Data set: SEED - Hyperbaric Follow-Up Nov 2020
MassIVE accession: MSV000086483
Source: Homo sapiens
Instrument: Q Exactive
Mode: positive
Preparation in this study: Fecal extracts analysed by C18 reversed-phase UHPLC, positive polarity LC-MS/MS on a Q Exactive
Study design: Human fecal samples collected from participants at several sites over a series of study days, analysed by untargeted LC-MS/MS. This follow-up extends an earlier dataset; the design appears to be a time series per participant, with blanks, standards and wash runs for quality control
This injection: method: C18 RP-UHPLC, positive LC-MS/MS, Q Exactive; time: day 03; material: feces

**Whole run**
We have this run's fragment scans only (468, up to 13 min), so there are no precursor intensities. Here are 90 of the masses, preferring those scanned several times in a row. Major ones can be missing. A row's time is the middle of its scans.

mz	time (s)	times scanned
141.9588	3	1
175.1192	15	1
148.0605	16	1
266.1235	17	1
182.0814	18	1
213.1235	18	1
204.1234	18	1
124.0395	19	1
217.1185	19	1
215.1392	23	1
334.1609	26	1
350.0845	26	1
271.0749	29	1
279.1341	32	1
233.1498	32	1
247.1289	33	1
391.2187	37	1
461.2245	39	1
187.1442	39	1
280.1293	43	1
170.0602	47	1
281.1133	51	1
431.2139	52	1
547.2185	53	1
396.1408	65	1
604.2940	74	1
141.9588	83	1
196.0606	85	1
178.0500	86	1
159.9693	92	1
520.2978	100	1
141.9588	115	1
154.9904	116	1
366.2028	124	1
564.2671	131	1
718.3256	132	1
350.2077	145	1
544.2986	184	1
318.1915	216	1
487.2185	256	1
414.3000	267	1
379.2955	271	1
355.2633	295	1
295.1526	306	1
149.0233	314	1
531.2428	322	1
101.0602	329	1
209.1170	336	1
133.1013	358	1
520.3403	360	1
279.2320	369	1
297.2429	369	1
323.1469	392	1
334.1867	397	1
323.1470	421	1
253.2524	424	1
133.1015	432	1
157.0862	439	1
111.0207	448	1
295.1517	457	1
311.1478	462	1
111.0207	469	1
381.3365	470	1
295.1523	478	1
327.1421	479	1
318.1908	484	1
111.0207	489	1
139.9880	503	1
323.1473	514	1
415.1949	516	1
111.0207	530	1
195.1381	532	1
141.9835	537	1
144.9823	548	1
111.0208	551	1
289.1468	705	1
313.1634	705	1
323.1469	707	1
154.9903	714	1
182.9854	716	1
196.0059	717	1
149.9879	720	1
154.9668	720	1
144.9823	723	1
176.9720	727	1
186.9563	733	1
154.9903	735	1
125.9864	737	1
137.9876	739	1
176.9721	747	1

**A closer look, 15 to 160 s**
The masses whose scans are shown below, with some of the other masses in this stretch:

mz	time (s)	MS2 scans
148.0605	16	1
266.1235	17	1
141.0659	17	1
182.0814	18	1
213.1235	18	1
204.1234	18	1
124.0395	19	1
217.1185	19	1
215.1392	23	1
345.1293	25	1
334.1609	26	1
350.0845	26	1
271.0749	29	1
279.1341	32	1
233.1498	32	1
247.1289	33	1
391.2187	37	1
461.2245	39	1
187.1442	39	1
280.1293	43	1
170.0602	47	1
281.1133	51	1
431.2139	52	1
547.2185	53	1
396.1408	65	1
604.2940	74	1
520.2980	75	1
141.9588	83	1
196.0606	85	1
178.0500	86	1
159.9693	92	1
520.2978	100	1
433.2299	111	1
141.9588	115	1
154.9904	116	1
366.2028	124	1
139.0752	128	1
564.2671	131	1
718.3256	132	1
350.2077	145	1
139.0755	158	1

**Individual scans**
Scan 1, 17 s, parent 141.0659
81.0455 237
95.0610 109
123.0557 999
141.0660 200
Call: Tentatively imidazole propionate, O=C(O)CCc1c[nH]cn1 (C6H8N2O2, [M+H]+).
Chance of each structure for C6H8N2O2 [M+H]+:
imidazole propionate, O=C(O)CCc1c[nH]cn1, p=0.53
2-(1,2-dihydropyrazin-2-yl)acetic acid, O=C(O)CC1C=NC=CN1, p=0.05
not listed, p=0.42
Assigned peaks:
m/z 81.0455 C4H5N2+
m/z 95.0610 C5H7N2+
m/z 123.0557 C6H7N2O+
m/z 141.0660 C6H9N2O2+ precursor

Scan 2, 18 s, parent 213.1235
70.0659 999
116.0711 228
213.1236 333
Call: [M+H]+ of C10H16N2O3; a weak lead is Pro-Pro, O=C(O)C1CCCN1C(=O)C1CCCN1 or something close to it. Class: Carboxylic acids and derivatives.
Assigned peaks:
m/z 70.0659 C4H8N+
m/z 116.0711 C5H10NO2+
m/z 213.1236 C10H17N2O3+ precursor

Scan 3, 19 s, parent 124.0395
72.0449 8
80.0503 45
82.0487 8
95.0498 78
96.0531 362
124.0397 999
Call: Ion formula probably C6H6NO2+.

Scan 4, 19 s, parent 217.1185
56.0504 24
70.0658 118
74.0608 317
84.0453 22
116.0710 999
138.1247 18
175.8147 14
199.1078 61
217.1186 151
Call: Likely H-thr-pro-oh, CC(O)C(N)C(=O)N1CCCC1C(=O)O or a close isomer (C9H16N2O4, [M+H]+). Class: Carboxylic acids and derivatives.
Assigned peaks:
m/z 70.0658 C4H8N+
m/z 74.0608 C3H8NO+
m/z 116.0710 C5H10NO2+
m/z 199.1078 C9H15N2O3+
m/z 217.1186 C9H17N2O4+ precursor

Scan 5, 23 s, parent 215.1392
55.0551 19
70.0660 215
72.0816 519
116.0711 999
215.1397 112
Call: Likely Valylproline, CC(C)C(N)C(=O)N1CCCC1C(=O)O or a close isomer (C10H18N2O3, [M+H]+).
Assigned peaks:
m/z 70.0660 C4H8N+
m/z 72.0816 C4H10N+
m/z 116.0711 C5H10NO2+
m/z 215.1397 C10H19N2O3+ precursor

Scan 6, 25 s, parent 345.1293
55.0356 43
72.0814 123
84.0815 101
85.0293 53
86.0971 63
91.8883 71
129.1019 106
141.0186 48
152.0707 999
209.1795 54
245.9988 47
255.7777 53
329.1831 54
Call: [M+NH4]+ of C14H17NO8; a weak lead is Acetaminophen glucuronide, CC(=O)Nc1ccc(OC2OC(C(=O)O)C(O)C(O)C2O)cc1 or something close to it.
Assigned peaks:
m/z 72.0814 C4H10N+
m/z 84.0815 C5H10N+
m/z 85.0293 C4H5O2+
m/z 86.0971 C5H12N+
m/z 129.1019 C6H13N2O+
m/z 141.0186 C6H5O4+
m/z 152.0707 C8H10NO2+

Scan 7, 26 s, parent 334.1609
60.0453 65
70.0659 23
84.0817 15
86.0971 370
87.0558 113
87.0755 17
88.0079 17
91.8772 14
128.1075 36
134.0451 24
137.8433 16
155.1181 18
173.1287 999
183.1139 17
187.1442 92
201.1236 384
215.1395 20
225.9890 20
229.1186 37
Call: Ion C13H24N3O7+, likely [M+H]+ of C13H23N3O7; structure open.
Chance of each structure for C13H23N3O7 [M+H]+:
Ser-Leu-Asp, CC(C)CC(NC(=O)C(N)CO)C(=O)NC(CC(=O)O)C(=O)O, p=0.11
Ser-Ile-Asp, CCC(C)C(NC(=O)C(N)CO)C(=O)NC(CC(=O)O)C(=O)O, p=0.03
not listed, p=0.86
Assigned peaks:
m/z 60.0453 C2H6NO+
m/z 86.0971 C5H12N+
m/z 87.0558 C3H7N2O+
m/z 173.1287 C8H17N2O2+
m/z 187.1442 C9H19N2O2+
m/z 201.1236 C9H17N2O3+

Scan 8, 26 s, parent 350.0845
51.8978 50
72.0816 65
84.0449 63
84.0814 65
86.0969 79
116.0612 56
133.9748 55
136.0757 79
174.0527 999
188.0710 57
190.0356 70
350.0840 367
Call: Comes out with scan 6, and the two masses fit one molecule, C14H17NO8, as [M+NH4]+ there and [M+Na]+ here. [M+Na]+ of C14H17NO8; a weak lead is Acetaminophen glucuronide, CC(=O)Nc1ccc(OC2OC(C(=O)O)C(O)C(O)C2O)cc1 or something close to it.
Assigned peaks:
m/z 72.0816 C4H10N+
m/z 84.0449 C4H6NO+
m/z 84.0814 C5H10N+
m/z 86.0969 C5H12N+
m/z 136.0757 C8H10NO+
m/z 174.0527 C8H9NNaO2+
m/z 188.0710 C11H10NO2+
m/z 190.0356 C6H8NO6+
m/z 350.0840 C14H17NNaO8+ precursor

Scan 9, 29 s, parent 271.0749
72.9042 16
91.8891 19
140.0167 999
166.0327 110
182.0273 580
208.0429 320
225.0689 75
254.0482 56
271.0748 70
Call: Likely 3-(Cystein-S-yl)paracetamol, CC(=O)Nc1ccc(O)c(SCC(N)C(=O)O)c1 (C11H14N2O4S, [M+H]+).
Chance of each structure for C11H14N2O4S [M+H]+:
3-(Cystein-S-yl)paracetamol, CC(=O)Nc1ccc(O)c(SCC(N)C(=O)O)c1, p=0.74
CC(=O)Nc1ccc(O)cc1SCC(N)C(=O)O, p=0.04
not listed, p=0.22
Assigned peaks:
m/z 140.0167 C6H6NOS+
m/z 166.0327 C8H8NOS+
m/z 182.0273 C8H8NO2S+ from *Sc1cc(NC(C)=O)ccc1O
m/z 208.0429 C10H10NO2S+
m/z 225.0689 C10H13N2O2S+
m/z 254.0482 C11H12NO4S+
m/z 271.0748 C11H15N2O4S+ precursor

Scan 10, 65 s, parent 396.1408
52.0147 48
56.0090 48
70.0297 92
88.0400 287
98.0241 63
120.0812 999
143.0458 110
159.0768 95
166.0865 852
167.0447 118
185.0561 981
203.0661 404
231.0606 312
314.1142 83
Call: [M+H]+ of C17H21N3O8; a weak lead is Asp-Asp-Phe, NC(CC(=O)O)C(=O)NC(CC(=O)O)C(=O)NC(Cc1ccccc1)C(=O)O or something close to it.
Assigned peaks:
m/z 70.0297 C3H4NO+
m/z 88.0400 C3H6NO2+
m/z 98.0241 C4H4NO2+
m/z 120.0812 C8H10N+
m/z 143.0458 C5H7N2O3+
m/z 159.0768 C6H11N2O3+
m/z 166.0865 C9H12NO2+
m/z 167.0447 C7H7N2O3+
m/z 185.0561 C7H9N2O4+
m/z 203.0661 C7H11N2O5+
m/z 314.1142 C16H16N3O4+

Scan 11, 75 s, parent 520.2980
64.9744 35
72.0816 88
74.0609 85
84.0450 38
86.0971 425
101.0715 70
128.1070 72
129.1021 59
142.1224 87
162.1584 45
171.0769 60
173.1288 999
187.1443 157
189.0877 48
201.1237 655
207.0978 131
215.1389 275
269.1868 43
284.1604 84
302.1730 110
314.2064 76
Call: Ion C22H42N5O9+, likely [M+H]+ of C22H41N5O9; structure open.
Assigned peaks:
m/z 72.0816 C4H10N+
m/z 74.0609 C3H8NO+
m/z 86.0971 C5H12N+
m/z 101.0715 C4H9N2O+
m/z 128.1070 C7H14NO+
m/z 129.1021 C6H13N2O+
m/z 142.1224 C8H16NO+
m/z 171.0769 C7H11N2O3+
m/z 173.1288 C8H17N2O2+
m/z 187.1443 C9H19N2O2+
m/z 189.0877 C7H13N2O4+
m/z 201.1237 C9H17N2O3+
m/z 207.0978 C7H15N2O5+
m/z 215.1389 C10H19N2O3+
m/z 269.1868 C14H25N2O3+
m/z 284.1604 C13H22N3O4+

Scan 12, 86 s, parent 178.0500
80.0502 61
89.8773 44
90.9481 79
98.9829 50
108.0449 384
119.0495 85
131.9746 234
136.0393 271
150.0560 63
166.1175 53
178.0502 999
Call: Tentatively N-Acetyl Mesalazine, CC(=O)Nc1ccc(O)c(C(=O)O)c1 (C9H9NO4, [M+H-H2O]+).
Chance of each structure:
N-Acetyl Mesalazine, CC(=O)Nc1ccc(O)c(C(=O)O)c1 as [M+H-H2O]+, p=0.63
4-(furan-2-ylmethylidene)-2-methyl-1,3-oxazol-5-one, CC1=NC(=Cc2ccco2)C(=O)O1 as [M+H]+, p=0.03
not listed, p=0.34
Assigned peaks:
m/z 80.0502 C5H6N+
m/z 108.0449 C6H6NO+
m/z 119.0495 C8H7O+
m/z 136.0393 C7H6NO2+
m/z 150.0560 C8H8NO2+
m/z 178.0502 C9H8NO3+ precursor

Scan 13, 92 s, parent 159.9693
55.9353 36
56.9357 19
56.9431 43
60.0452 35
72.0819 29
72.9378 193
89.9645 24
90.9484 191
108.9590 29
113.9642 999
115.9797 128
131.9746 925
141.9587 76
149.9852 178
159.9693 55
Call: Reads as inorganic or metal-containing ion.

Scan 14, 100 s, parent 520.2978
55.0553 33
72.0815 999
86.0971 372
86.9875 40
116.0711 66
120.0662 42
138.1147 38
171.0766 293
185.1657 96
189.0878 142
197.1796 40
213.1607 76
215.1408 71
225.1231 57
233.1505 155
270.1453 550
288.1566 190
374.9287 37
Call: [M+H]+ of C22H41N5O9; a weak lead is Seryl-Threonyl-Valyl-Leucyl-Threonine, CC(C)CC(NC(=O)C(NC(=O)C(NC(=O)C(N)CO)C(C)O)C(C)C)C(=O)NC(C(=O)O)C(C)O or something close to it.
Assigned peaks:
m/z 72.0815 C4H10N+
m/z 86.0971 C5H12N+
m/z 116.0711 C5H10NO2+
m/z 120.0662 C4H10NO3+
m/z 171.0766 C7H11N2O3+
m/z 185.1657 C10H21N2O+
m/z 189.0878 C7H13N2O4+
m/z 213.1607 C11H21N2O2+
m/z 225.1231 C11H17N2O3+
m/z 233.1505 C10H21N2O4+
m/z 270.1453 C12H20N3O4+
m/z 288.1566 C12H22N3O5+

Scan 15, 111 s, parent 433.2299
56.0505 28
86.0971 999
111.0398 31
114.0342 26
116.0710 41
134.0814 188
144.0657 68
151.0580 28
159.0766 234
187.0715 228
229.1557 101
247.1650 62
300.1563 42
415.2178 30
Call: By mass alone: 159.0766 C6H11N2O3+, 144.0657 C6H10NO3+, 134.0814 C5H12NO3+. No confident formula. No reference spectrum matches.

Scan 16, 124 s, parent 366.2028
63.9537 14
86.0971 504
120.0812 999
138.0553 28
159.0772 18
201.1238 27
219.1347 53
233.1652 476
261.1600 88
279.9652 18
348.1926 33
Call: [M+H]+ of C18H27N3O5; a weak lead is Phe-Leu-Ser, CC(C)CC(NC(=O)C(N)Cc1ccccc1)C(=O)NC(CO)C(=O)O or something close to it.
Chance of each structure for C18H27N3O5 [M+H]+:
Phe-Ile-Ser, CCC(C)C(NC(=O)C(N)Cc1ccccc1)C(=O)NC(CO)C(=O)O, p=0.17
Phe-Leu-Ser, CC(C)CC(NC(=O)C(N)Cc1ccccc1)C(=O)NC(CO)C(=O)O, p=0.17
Leu-Phe-Ser, CC(C)CC(N)C(=O)NC(Cc1ccccc1)C(=O)NC(CO)C(=O)O, p=0.03
not listed, p=0.63
Assigned peaks:
m/z 86.0971 C5H12N+
m/z 120.0812 C8H10N+
m/z 219.1347 C9H19N2O4+
m/z 233.1652 C14H21N2O+
m/z 261.1600 C15H21N2O2+

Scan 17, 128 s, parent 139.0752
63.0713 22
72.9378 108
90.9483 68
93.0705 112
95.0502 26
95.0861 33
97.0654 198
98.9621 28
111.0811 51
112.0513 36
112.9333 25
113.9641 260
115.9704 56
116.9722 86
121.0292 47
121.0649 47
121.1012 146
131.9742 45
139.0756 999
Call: Composition C8H11O2+; not identified further. This scan alone may not settle the call.

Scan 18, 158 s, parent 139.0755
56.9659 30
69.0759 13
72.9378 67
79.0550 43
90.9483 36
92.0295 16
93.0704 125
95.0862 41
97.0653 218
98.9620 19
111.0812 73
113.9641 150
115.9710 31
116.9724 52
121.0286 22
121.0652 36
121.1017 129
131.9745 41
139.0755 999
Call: Composition C8H11O2+; not identified further. This scan alone may not settle the call.

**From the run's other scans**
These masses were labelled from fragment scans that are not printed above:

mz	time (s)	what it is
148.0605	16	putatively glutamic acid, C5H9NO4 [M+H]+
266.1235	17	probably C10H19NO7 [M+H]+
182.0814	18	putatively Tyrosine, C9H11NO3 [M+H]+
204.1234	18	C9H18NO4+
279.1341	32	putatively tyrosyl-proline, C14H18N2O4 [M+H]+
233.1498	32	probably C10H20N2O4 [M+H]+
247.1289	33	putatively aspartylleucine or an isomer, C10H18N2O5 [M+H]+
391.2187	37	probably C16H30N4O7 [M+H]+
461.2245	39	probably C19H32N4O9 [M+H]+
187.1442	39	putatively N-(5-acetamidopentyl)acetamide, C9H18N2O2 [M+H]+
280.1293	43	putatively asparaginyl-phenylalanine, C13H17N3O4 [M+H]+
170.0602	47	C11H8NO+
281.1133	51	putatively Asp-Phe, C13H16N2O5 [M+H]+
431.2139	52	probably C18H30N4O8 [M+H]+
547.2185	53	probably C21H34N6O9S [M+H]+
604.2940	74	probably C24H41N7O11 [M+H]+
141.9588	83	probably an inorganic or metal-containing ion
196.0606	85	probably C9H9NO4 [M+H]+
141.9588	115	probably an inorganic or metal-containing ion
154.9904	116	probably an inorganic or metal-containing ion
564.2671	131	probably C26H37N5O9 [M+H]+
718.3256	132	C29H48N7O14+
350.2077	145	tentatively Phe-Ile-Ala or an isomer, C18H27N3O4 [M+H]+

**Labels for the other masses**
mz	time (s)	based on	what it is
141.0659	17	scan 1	tentatively imidazole propionate, C6H8N2O2 [M+H]+
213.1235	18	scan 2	tentatively Pro-Pro or an isomer, C10H16N2O3 [M+H]+
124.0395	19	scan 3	tentatively C6H6NO2+
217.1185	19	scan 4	likely H-thr-pro-oh or an isomer, C9H16N2O4 [M+H]+
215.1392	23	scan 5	likely Valylproline or an isomer, C10H18N2O3 [M+H]+
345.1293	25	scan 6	tentatively Acetaminophen glucuronide or an isomer, C14H17NO8 [M+NH4]+
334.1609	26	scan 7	probably C13H23N3O7 [M+H]+
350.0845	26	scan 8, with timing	probably [M+Na]+ of the molecule that gives 345.1293 (tentatively Acetaminophen glucuronide or an isomer)
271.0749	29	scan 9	likely 3-(Cystein-S-yl)paracetamol, C11H14N2O4S [M+H]+
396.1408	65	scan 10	tentatively Asp-Asp-Phe or an isomer, C17H21N3O8 [M+H]+
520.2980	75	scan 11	probably C22H41N5O9 [M+H]+
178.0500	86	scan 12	tentatively N-Acetyl Mesalazine, C9H9NO4 [M+H-H2O]+
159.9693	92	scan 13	probably an inorganic or metal-containing ion
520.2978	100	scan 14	tentatively Seryl-Threonyl-Valyl-Leucyl-Threonine or an isomer, C22H41N5O9 [M+H]+
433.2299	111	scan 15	unlabelled
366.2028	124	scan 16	tentatively Phe-Leu-Ser or an isomer, C18H27N3O5 [M+H]+
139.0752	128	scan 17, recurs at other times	probably C8H11O2+ (perhaps background, or a peak's tail)
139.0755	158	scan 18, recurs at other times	probably C8H11O2+ (perhaps background, or a peak's tail)

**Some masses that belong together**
- At 25 s, 2 masses probably come from one molecule, tentatively Acetaminophen glucuronide or an isomer (C14H17NO8): 345.1293 [M+NH4]+ and 350.0845 [M+Na]+.